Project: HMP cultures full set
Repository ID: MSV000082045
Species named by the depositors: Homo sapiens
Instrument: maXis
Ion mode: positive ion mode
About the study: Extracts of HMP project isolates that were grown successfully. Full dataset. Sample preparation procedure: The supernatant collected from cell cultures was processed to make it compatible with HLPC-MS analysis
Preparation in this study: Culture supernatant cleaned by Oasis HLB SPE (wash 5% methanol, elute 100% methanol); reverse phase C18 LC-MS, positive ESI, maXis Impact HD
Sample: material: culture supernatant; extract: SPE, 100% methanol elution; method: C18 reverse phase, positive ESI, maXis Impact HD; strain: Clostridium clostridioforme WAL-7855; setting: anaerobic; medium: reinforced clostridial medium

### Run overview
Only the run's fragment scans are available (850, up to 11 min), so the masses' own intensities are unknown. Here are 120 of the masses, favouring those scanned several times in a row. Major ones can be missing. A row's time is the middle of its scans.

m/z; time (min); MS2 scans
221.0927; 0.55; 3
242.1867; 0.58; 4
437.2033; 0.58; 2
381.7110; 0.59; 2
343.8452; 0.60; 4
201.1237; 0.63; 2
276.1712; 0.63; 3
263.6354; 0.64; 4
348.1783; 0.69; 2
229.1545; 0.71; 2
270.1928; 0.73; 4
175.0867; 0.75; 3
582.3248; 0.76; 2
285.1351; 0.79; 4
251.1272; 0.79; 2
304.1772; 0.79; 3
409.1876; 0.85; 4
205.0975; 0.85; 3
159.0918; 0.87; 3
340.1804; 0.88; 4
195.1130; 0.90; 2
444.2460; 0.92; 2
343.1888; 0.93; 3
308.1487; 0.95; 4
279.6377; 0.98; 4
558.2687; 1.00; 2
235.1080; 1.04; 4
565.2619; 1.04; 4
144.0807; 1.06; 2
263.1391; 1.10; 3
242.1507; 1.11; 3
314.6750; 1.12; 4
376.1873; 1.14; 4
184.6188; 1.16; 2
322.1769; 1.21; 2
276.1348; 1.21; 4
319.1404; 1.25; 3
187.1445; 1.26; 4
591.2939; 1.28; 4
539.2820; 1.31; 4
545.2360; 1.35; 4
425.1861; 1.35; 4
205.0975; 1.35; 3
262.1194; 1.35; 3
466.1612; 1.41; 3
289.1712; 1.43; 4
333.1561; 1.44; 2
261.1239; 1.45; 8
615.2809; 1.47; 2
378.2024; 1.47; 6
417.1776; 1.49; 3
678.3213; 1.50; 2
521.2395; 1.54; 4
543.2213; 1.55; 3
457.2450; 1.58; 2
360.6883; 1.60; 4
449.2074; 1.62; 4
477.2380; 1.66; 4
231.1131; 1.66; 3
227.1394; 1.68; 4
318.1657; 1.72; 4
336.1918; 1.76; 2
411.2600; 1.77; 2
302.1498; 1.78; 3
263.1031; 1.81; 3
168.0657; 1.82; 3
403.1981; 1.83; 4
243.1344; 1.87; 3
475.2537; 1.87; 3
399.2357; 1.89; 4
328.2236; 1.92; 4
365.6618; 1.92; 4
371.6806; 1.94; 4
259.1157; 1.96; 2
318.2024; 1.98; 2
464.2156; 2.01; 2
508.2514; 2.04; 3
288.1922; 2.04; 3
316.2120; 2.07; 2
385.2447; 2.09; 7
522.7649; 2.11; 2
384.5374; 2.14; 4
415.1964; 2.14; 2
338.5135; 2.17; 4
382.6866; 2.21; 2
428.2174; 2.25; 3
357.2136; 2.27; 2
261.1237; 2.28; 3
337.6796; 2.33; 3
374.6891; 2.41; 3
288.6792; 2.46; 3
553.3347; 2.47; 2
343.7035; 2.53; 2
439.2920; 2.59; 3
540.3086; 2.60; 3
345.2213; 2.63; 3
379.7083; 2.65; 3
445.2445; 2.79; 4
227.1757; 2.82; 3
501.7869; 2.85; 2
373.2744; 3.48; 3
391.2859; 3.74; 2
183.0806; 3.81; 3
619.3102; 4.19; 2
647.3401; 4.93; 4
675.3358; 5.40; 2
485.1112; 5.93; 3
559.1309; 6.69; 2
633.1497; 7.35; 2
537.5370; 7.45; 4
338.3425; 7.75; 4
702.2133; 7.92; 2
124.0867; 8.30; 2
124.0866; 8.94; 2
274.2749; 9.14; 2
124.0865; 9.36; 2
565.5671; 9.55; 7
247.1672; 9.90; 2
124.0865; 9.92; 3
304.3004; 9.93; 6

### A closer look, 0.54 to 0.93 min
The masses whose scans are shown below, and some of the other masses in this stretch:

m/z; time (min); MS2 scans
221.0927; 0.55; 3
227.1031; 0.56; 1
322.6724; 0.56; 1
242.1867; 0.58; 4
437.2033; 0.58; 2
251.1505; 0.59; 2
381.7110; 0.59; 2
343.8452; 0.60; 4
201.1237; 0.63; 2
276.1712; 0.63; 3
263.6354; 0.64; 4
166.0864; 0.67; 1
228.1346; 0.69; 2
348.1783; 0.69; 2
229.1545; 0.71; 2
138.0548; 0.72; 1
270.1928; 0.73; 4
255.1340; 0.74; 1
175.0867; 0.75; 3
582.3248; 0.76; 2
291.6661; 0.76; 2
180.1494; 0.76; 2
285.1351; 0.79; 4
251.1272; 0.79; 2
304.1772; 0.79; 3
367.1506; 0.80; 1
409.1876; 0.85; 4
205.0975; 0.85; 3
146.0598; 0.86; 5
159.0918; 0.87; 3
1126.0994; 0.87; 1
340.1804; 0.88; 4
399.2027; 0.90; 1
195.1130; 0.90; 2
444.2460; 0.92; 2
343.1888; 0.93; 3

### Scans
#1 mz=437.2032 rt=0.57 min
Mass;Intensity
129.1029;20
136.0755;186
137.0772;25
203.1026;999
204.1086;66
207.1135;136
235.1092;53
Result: Likely formula C20H28N4O7 ([M+H]+, ion C20H29N4O7+). Estimated probability 0.95. Class: Polypeptides.
Peak assignments: 136.0755 = C8H10NO+; 203.1026 = C8H15N2O4+; 207.1135 = C11H15N2O2+
Chance of each structure for C20H28N4O7 [M+H]+: CC(N)C(=O)NC(Cc1ccc(O)cc1)C(=O)N1CCCC1C(=O)NC(CO)C(=O)O (in silico), p=21%; other, p=79%

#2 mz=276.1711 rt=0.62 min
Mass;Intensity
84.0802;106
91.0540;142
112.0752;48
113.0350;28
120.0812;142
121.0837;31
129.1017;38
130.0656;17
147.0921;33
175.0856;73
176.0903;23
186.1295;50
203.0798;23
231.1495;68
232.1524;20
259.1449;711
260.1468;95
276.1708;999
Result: The ion is C15H22N3O2+. Estimated probability 1.00. Class: Carboxylic acids and derivatives.
Peak assignments: 84.0802 = C5H10N+; 91.0540 = C7H7+; 112.0752 = C6H10NO+; 129.1017 = C6H13N2O+; 147.0921 = C9H11N2+; 175.0856 = C10H11N2O+; 231.1495 = C14H19N2O+ (CH3NO lost); 259.1449 = C15H19N2O2+ (NH3 lost); 276.1708 = precursor
Chance of each structure for C15H21N3O2 [M+H]+: 3-(4-aminobutyl)-6-benzylpiperazine-2,5-dione, NCCCCC1NC(=O)C(Cc2ccccc2)NC1=O, p=41%; other, p=59%

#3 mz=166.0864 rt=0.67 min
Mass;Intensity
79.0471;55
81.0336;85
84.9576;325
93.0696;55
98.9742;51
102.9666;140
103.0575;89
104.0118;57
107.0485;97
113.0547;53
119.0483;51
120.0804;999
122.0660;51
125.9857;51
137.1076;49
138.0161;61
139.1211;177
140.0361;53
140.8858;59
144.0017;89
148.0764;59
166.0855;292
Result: Likely formula C9H11NO2 ([M+H]+, ion C9H12NO2+). Estimated probability 0.93.
Peak assignments: 81.0336 = C5H5O+ (C4H7NO lost); 93.0696 = C7H9+ (C2H3NO2 lost); 107.0485 = C7H7O+ (C2H5NO lost); 119.0483 = C8H7O+ (CH5NO lost); 148.0764 = C9H10NO+ (H2O lost); 166.0855 = precursor

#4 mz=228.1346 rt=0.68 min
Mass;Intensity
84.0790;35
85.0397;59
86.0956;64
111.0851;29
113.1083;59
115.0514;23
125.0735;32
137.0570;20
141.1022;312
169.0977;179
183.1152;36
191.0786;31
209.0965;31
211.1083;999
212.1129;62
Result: Likely formula C10H17N3O3 ([M+H]+, ion C10H18N3O3+). Estimated probability 0.86. Class: Carboxylic acids and derivatives.
Peak assignments: 85.0397 = C3H5N2O+; 86.0956 = C5H12N+; 141.1022 = C7H13N2O+ (C3H5NO2 lost); 169.0977 = C8H13N2O2+ (C2H5NO lost); 211.1083 = C10H15N2O3+ (NH3 lost)
Chance of each structure for C10H17N3O3 [M+H]+: Cordycedipeptide A, CCC(C)C1NC(=O)C(CC(N)=O)NC1=O, p=39%; CC(C)CC1NC(=O)C(CC(N)=O)NC1=O, p=20%; other, p=41%

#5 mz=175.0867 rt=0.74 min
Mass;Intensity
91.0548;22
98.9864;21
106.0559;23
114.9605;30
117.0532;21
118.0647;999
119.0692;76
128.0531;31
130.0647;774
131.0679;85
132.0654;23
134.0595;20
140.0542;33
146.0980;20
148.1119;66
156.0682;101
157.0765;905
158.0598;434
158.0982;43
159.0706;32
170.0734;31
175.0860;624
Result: Likely formula C10H10N2O ([M+H]+, ion C10H11N2O+). Estimated probability 0.98.
Peak assignments: 118.0647 = C8H8N+ (C2H3NO lost); 130.0647 = C9H8N+ (CH3NO lost); 156.0682 = C10H8N2+•; 157.0765 = C10H9N2+ (H2O lost); 158.0598 = C10H8NO+ (NH3 lost); 175.0860 = precursor
Chance of each structure for C10H10N2O [M+H]+: 2-amino-1-(1H-indol-3-yl)ethanone, NCC(=O)c1c[nH]c2ccccc12, p=33%; other, p=67%

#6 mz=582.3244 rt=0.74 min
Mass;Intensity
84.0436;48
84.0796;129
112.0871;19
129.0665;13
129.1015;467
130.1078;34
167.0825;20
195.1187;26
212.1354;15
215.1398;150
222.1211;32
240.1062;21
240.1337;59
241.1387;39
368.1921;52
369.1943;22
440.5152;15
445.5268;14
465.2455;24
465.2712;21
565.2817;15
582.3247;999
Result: Likely formula C26H43N7O8 ([M+H]+, ion C26H44N7O8+). Estimated probability 0.94.
Peak assignments: 84.0436 = C4H6NO+; 84.0796 = C5H10N+; 112.0871 = C5H10N3+; 129.1015 = C6H13N2O+; 215.1398 = C10H19N2O3+; 240.1337 = C11H18N3O3+; 368.1921 = C16H26N5O5+; 465.2712 = C23H37N4O6+; 582.3247 = precursor

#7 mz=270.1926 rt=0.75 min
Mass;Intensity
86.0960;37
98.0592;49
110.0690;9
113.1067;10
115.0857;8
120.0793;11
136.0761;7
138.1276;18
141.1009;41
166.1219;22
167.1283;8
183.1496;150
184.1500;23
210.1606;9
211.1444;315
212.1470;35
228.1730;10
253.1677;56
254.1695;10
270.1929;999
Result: Likely formula C12H23N5O2 ([M+H]+, ion C12H24N5O2+). Estimated probability 0.97.
Peak assignments: 86.0960 = C5H12N+; 98.0592 = C5H8NO+; 138.1276 = C9H16N+; 141.1009 = C7H13N2O+; 166.1219 = C10H16NO+; 183.1496 = C10H19N2O+ (C2H5N3O lost); 211.1444 = C11H19N2O2+ (CH5N3 lost); 270.1929 = precursor
Chance of each structure for C12H23N5O2 [M+H]+: cyclo(L-Leu-Arg), CC(C)CC1NC(=O)C(CCCNC(=N)N)NC1=O, p=44%; CCC(C)C1NC(=O)C(CCCNC(=N)N)NC1=O (in silico), p=7%; other, p=49%

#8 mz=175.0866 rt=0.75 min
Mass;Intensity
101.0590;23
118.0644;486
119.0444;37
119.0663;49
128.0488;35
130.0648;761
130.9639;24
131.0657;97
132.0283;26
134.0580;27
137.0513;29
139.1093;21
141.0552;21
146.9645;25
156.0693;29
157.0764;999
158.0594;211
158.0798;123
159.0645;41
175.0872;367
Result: Likely formula C10H10N2O ([M+H]+, ion C10H11N2O+). Estimated probability 0.98.
Peak assignments: 118.0644 = C8H8N+ (C2H3NO lost); 130.0648 = C9H8N+ (CH3NO lost); 157.0764 = C10H9N2+ (H2O lost); 158.0594 = C10H8NO+ (NH3 lost); 175.0872 = precursor
Chance of each structure for C10H10N2O [M+H]+: 2-amino-1-(1H-indol-3-yl)ethanone, NCC(=O)c1c[nH]c2ccccc12, p=33%; other, p=67%

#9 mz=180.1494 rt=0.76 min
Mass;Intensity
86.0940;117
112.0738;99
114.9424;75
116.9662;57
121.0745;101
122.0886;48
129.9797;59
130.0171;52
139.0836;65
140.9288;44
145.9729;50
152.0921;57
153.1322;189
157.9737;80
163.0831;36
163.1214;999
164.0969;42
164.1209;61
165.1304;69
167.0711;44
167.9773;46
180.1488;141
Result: Likely formula C10H17N3 ([M+H]+, ion C10H18N3+). Estimated probability 0.81.
Peak assignments: 121.0745 = C7H9N2+ (C3H9N lost); 163.1214 = C10H15N2+ (NH3 lost); 180.1488 = precursor

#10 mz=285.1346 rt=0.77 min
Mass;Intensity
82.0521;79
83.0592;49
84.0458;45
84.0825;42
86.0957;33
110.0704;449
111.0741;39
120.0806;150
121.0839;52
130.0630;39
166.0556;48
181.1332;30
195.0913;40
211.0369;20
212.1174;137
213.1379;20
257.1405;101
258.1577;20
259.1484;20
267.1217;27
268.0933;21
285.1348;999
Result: [M+H]+ of C15H16N4O2; a weak lead is CYCLO(-HIS-PHE), O=C1NC(Cc2cnc[nH]2)C(=O)NC1Cc1ccccc1 or something close to it. Estimated probability 0.59. Class: Carboxylic acids and derivatives.
Peak assignments: 83.0592 = C4H7N2+; 86.0957 = C5H12N+; 110.0704 = C5H8N3+; 195.0913 = C13H11N2+ (C2H6N2O2 lost); 212.1174 = C13H14N3+ (C2H3NO2 lost); 213.1379 = C14H17N2+ (CN2O2 lost); 257.1405 = C14H17N4O+ (CO lost); 267.1217 = C15H15N4O+ (H2O lost); 285.1348 = precursor

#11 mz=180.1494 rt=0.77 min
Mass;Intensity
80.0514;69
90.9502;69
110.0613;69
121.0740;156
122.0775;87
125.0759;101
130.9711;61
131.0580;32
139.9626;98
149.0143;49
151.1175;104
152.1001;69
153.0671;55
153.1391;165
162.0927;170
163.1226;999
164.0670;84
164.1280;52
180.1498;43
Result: Likely formula C10H17N3 ([M+H]+, ion C10H18N3+). Estimated probability 0.91.
Peak assignments: 153.1391 = C9H17N2+ (HCN lost); 163.1226 = C10H15N2+ (NH3 lost); 180.1498 = precursor

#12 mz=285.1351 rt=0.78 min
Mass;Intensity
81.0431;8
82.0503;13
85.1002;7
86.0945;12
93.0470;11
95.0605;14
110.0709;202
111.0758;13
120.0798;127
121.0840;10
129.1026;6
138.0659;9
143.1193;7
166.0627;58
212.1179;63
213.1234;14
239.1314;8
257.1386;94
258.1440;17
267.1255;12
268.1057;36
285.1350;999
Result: The ion is C15H17N4O2+. Estimated probability 1.00. Class: Carboxylic acids and derivatives.
Peak assignments: 95.0605 = C5H7N2+; 110.0709 = C5H8N3+; 138.0659 = C6H8N3O+; 212.1179 = C13H14N3+ (C2H3NO2 lost); 257.1386 = C14H17N4O+ (CO lost); 268.1057 = C15H14N3O2+ (NH3 lost); 285.1350 = precursor
Chance of each structure: CYCLO(-HIS-PHE), O=C1NC(Cc2cnc[nH]2)C(=O)NC1Cc1ccccc1 as [M+H]+, p=49%; Phe-his, NC(Cc1ccccc1)C(=O)NC(Cc1cnc[nH]1)C(=O)O as [M+H-H2O]+, p=14%; other, p=37%

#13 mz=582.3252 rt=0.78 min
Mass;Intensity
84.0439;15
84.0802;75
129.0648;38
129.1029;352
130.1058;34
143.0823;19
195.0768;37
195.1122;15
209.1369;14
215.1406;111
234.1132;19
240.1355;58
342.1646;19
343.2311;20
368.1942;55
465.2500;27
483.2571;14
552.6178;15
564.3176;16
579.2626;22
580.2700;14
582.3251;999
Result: Likely formula C26H43N7O8 ([M+H]+, ion C26H44N7O8+). Estimated probability 0.95. Class: Polypeptides.
Peak assignments: 84.0439 = C4H6NO+; 84.0802 = C5H10N+; 129.0648 = C5H9N2O2+; 129.1029 = C6H13N2O+; 143.0823 = C6H11N2O2+; 195.0768 = C9H11N2O3+; 195.1122 = C10H15N2O2+; 215.1406 = C13H17N3+•; 234.1132 = C13H16NO3+; 342.1646 = C15H24N3O6+; 368.1942 = C16H26N5O5+; 582.3251 = precursor

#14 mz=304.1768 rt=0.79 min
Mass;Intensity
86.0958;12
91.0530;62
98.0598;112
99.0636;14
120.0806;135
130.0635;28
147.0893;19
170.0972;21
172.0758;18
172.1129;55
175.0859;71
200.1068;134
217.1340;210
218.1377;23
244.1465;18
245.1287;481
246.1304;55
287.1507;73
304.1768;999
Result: Likely N=C(N)NCCCC1NC(=O)C(Cc2ccccc2)NC1=O or a close isomer (C15H21N5O2, [M+H]+). Estimated probability 0.74. Class: Carboxylic acids and derivatives.
Peak assignments: 91.0530 = C7H7+; 98.0598 = C5H8NO+; 130.0635 = C9H8N+; 170.0972 = C12H12N+; 172.1129 = C12H14N+; 175.0859 = C10H11N2O+; 200.1068 = C13H14NO+; 217.1340 = C13H17N2O+ (C2H5N3O lost); 245.1287 = C14H17N2O2+ (CH5N3 lost); 287.1507 = C15H19N4O2+ (NH3 lost); 304.1768 = precursor

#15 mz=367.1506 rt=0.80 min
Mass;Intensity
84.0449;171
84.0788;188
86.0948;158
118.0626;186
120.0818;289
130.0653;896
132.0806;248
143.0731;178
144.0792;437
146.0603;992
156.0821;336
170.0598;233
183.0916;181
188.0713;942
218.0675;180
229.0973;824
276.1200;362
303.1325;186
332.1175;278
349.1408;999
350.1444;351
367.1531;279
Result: Likely formula C17H22N2O7 ([M+H]+, ion C17H23N2O7+). Estimated probability 0.86.
Peak assignments: 84.0449 = C4H6NO+; 130.0653 = C9H8N+; 132.0806 = C9H10N+; 143.0731 = C10H9N+•; 144.0792 = C10H10N+; 146.0603 = C9H8NO+; 170.0598 = C11H8NO+; 183.0916 = C12H11N2+; 188.0713 = C11H10NO2+; 218.0675 = C11H10N2O3+•; 229.0973 = C13H13N2O2+; 303.1325 = C16H19N2O4+ (CH2O2 + H2O lost); 349.1408 = C17H21N2O6+ (H2O lost); 367.1531 = precursor

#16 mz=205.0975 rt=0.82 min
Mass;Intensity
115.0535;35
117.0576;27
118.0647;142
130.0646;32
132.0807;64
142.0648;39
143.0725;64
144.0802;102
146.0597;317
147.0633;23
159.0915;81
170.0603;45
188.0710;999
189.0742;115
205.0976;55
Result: Neutral formula C11H12N2O2 ([M+H]+); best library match Tryptophan, SMILES NC(Cc1c[nH]c2ccccc12)C(=O)O. Could also be O=C(O)CNCc1c[nH]c2ccccc12. (Indoles and derivatives).
Peak assignments: 115.0535 = C9H7+ (C2H6N2O2 lost); 118.0647 = C8H8N+ (C3H5NO2 lost); 130.0646 = C9H8N+ (C2H5NO2 lost); 132.0807 = C9H10N+ (C2H3NO2 lost); 142.0648 = C10H8N+ (CH5NO2 lost); 144.0802 = C10H10N+ (CH3NO2 lost); 146.0597 = C9H8NO+ (C2H5NO lost); 159.0915 = C10H11N2+ (CH2O2 lost); 170.0603 = C11H8NO+ (H2O + NH3 lost); 188.0710 = C11H10NO2+ (NH3 lost); 205.0976 = precursor

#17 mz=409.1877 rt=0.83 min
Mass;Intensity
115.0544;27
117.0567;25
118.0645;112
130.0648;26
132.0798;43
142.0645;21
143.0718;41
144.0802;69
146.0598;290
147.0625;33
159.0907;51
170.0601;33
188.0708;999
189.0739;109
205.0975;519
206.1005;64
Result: Elutes with scan 16, and the two masses fit one molecule, C11H12N2O2, as [M+H]+ there and [2M+H]+ here. So this ion is probably C22H25N4O4+.
Peak assignments: 118.0645 = C8H8N+; 132.0798 = C9H10N+; 144.0802 = C10H10N+; 146.0598 = C9H8NO+; 159.0907 = C10H11N2+; 188.0708 = C11H10NO2+; 205.0975 = C11H13N2O2+

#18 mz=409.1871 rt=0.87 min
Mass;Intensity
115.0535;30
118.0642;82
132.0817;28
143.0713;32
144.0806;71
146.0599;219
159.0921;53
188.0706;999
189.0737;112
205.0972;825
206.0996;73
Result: Appears at about the same time as scan 16, and the two masses fit one molecule, C11H12N2O2, as [M+H]+ there and [2M+H]+ here. The ion is then C22H25N4O4+.
Peak assignments: 118.0642 = C8H8N+; 144.0806 = C10H10N+; 146.0599 = C9H8NO+; 159.0921 = C10H11N2+; 188.0706 = C11H10NO2+; 205.0972 = C11H13N2O2+

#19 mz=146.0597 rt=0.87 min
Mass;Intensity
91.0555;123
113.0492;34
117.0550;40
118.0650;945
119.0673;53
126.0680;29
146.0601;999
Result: The ion is C9H8NO+. This scan alone may not settle the call. Estimated probability 0.97.
Peak assignments: 118.0650 = C8H8N+ (CO lost); 146.0601 = precursor

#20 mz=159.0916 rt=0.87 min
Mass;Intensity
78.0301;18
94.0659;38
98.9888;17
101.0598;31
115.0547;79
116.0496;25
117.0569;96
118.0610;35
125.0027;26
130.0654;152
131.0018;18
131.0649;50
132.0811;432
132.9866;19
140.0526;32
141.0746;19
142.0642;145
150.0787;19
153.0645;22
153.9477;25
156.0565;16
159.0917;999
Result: Likely formula C10H10N2 ([M+H]+, ion C10H11N2+). Estimated probability 0.92.
Peak assignments: 94.0659 = C6H8N+ (C4H3N lost); 115.0547 = C9H7+ (CH4N2 lost); 116.0496 = C8H6N+ (C2H5N lost); 117.0569 = C8H7N+•; 130.0654 = C9H8N+ (CH3N lost); 132.0811 = C9H10N+ (HCN lost); 142.0642 = C10H8N+ (NH3 lost); 159.0917 = precursor
Chance of each structure for C10H10N2 [M+H]+: 1,2,3,4-tetrahydropyrrolo[2,3-b]indole, c1ccc2c3c([nH]c2c1)NCC3, p=29%; 4-(1H-pyridin-4-ylidene)-1H-pyridine, C1=CC(=C2C=CNC=C2)C=CN1, p=7%; 3-(aziridin-2-yl)-1H-indole, c1ccc2c(C3CN3)c[nH]c2c1, p=5%; 1,2,3,4-tetrahydropyrrolo[3,4-b]indole, c1ccc2c3c([nH]c2c1)CNC3, p=5%; 2-(1H-indol-3-yl)ethanimine, N=CCc1c[nH]c2ccccc12, p=4%; other, p=50%

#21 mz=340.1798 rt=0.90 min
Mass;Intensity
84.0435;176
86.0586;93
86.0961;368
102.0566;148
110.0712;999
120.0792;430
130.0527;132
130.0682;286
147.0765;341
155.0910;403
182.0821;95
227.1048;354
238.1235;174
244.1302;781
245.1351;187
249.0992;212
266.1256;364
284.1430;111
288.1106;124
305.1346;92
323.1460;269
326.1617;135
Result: Small ions: 86.0961 C5H12N+, 86.0586 C4H8NO+. Commonly read as 86.0961 (leucine or isoleucine immonium), though other structures fit.

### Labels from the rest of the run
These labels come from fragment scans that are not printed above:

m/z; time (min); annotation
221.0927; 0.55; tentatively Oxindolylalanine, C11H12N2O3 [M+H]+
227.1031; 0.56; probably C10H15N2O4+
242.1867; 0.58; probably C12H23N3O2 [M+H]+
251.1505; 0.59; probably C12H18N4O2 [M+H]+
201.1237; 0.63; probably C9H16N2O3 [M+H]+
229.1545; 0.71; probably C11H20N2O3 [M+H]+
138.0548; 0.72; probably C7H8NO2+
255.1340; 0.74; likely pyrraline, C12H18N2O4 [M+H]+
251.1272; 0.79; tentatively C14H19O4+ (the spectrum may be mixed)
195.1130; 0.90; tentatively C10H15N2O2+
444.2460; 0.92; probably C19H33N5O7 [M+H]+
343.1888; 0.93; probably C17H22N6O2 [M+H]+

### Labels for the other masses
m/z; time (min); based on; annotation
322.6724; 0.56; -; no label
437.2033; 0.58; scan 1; probably C20H28N4O7 [M+H]+
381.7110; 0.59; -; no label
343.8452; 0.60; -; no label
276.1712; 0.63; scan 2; C15H22N3O2+
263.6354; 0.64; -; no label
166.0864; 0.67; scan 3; probably C9H11NO2 [M+H]+
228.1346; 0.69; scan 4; probably C10H17N3O3 [M+H]+
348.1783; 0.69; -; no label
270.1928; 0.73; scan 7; probably C12H23N5O2 [M+H]+
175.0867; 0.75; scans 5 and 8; probably C10H10N2O [M+H]+
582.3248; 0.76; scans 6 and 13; probably C26H43N7O8 [M+H]+
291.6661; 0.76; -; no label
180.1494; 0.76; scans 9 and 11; probably C10H17N3 [M+H]+
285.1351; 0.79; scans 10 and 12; tentatively CYCLO(-HIS-PHE) or an isomer, C15H16N4O2 [M+H]+
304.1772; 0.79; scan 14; likely N=C(N)NCCCC1NC(=O)C(Cc2ccccc2)NC1=O or an isomer, C15H21N5O2 [M+H]+
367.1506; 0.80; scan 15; probably C17H22N2O7 [M+H]+
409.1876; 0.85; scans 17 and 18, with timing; probably [2M+H]+ of the molecule that gives 205.0975 (putatively Tryptophan or an isomer)
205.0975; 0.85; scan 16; putatively Tryptophan or an isomer, C11H12N2O2 [M+H]+
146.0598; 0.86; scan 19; probably C9H8NO+
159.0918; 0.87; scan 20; probably C10H10N2 [M+H]+
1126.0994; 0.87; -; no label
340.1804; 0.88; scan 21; no label
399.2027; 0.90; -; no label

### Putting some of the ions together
- At 0.85 min, 2 masses probably come from one molecule, putatively Tryptophan or an isomer (C11H12N2O2): 205.0975 [M+H]+ and 409.1876 [2M+H]+.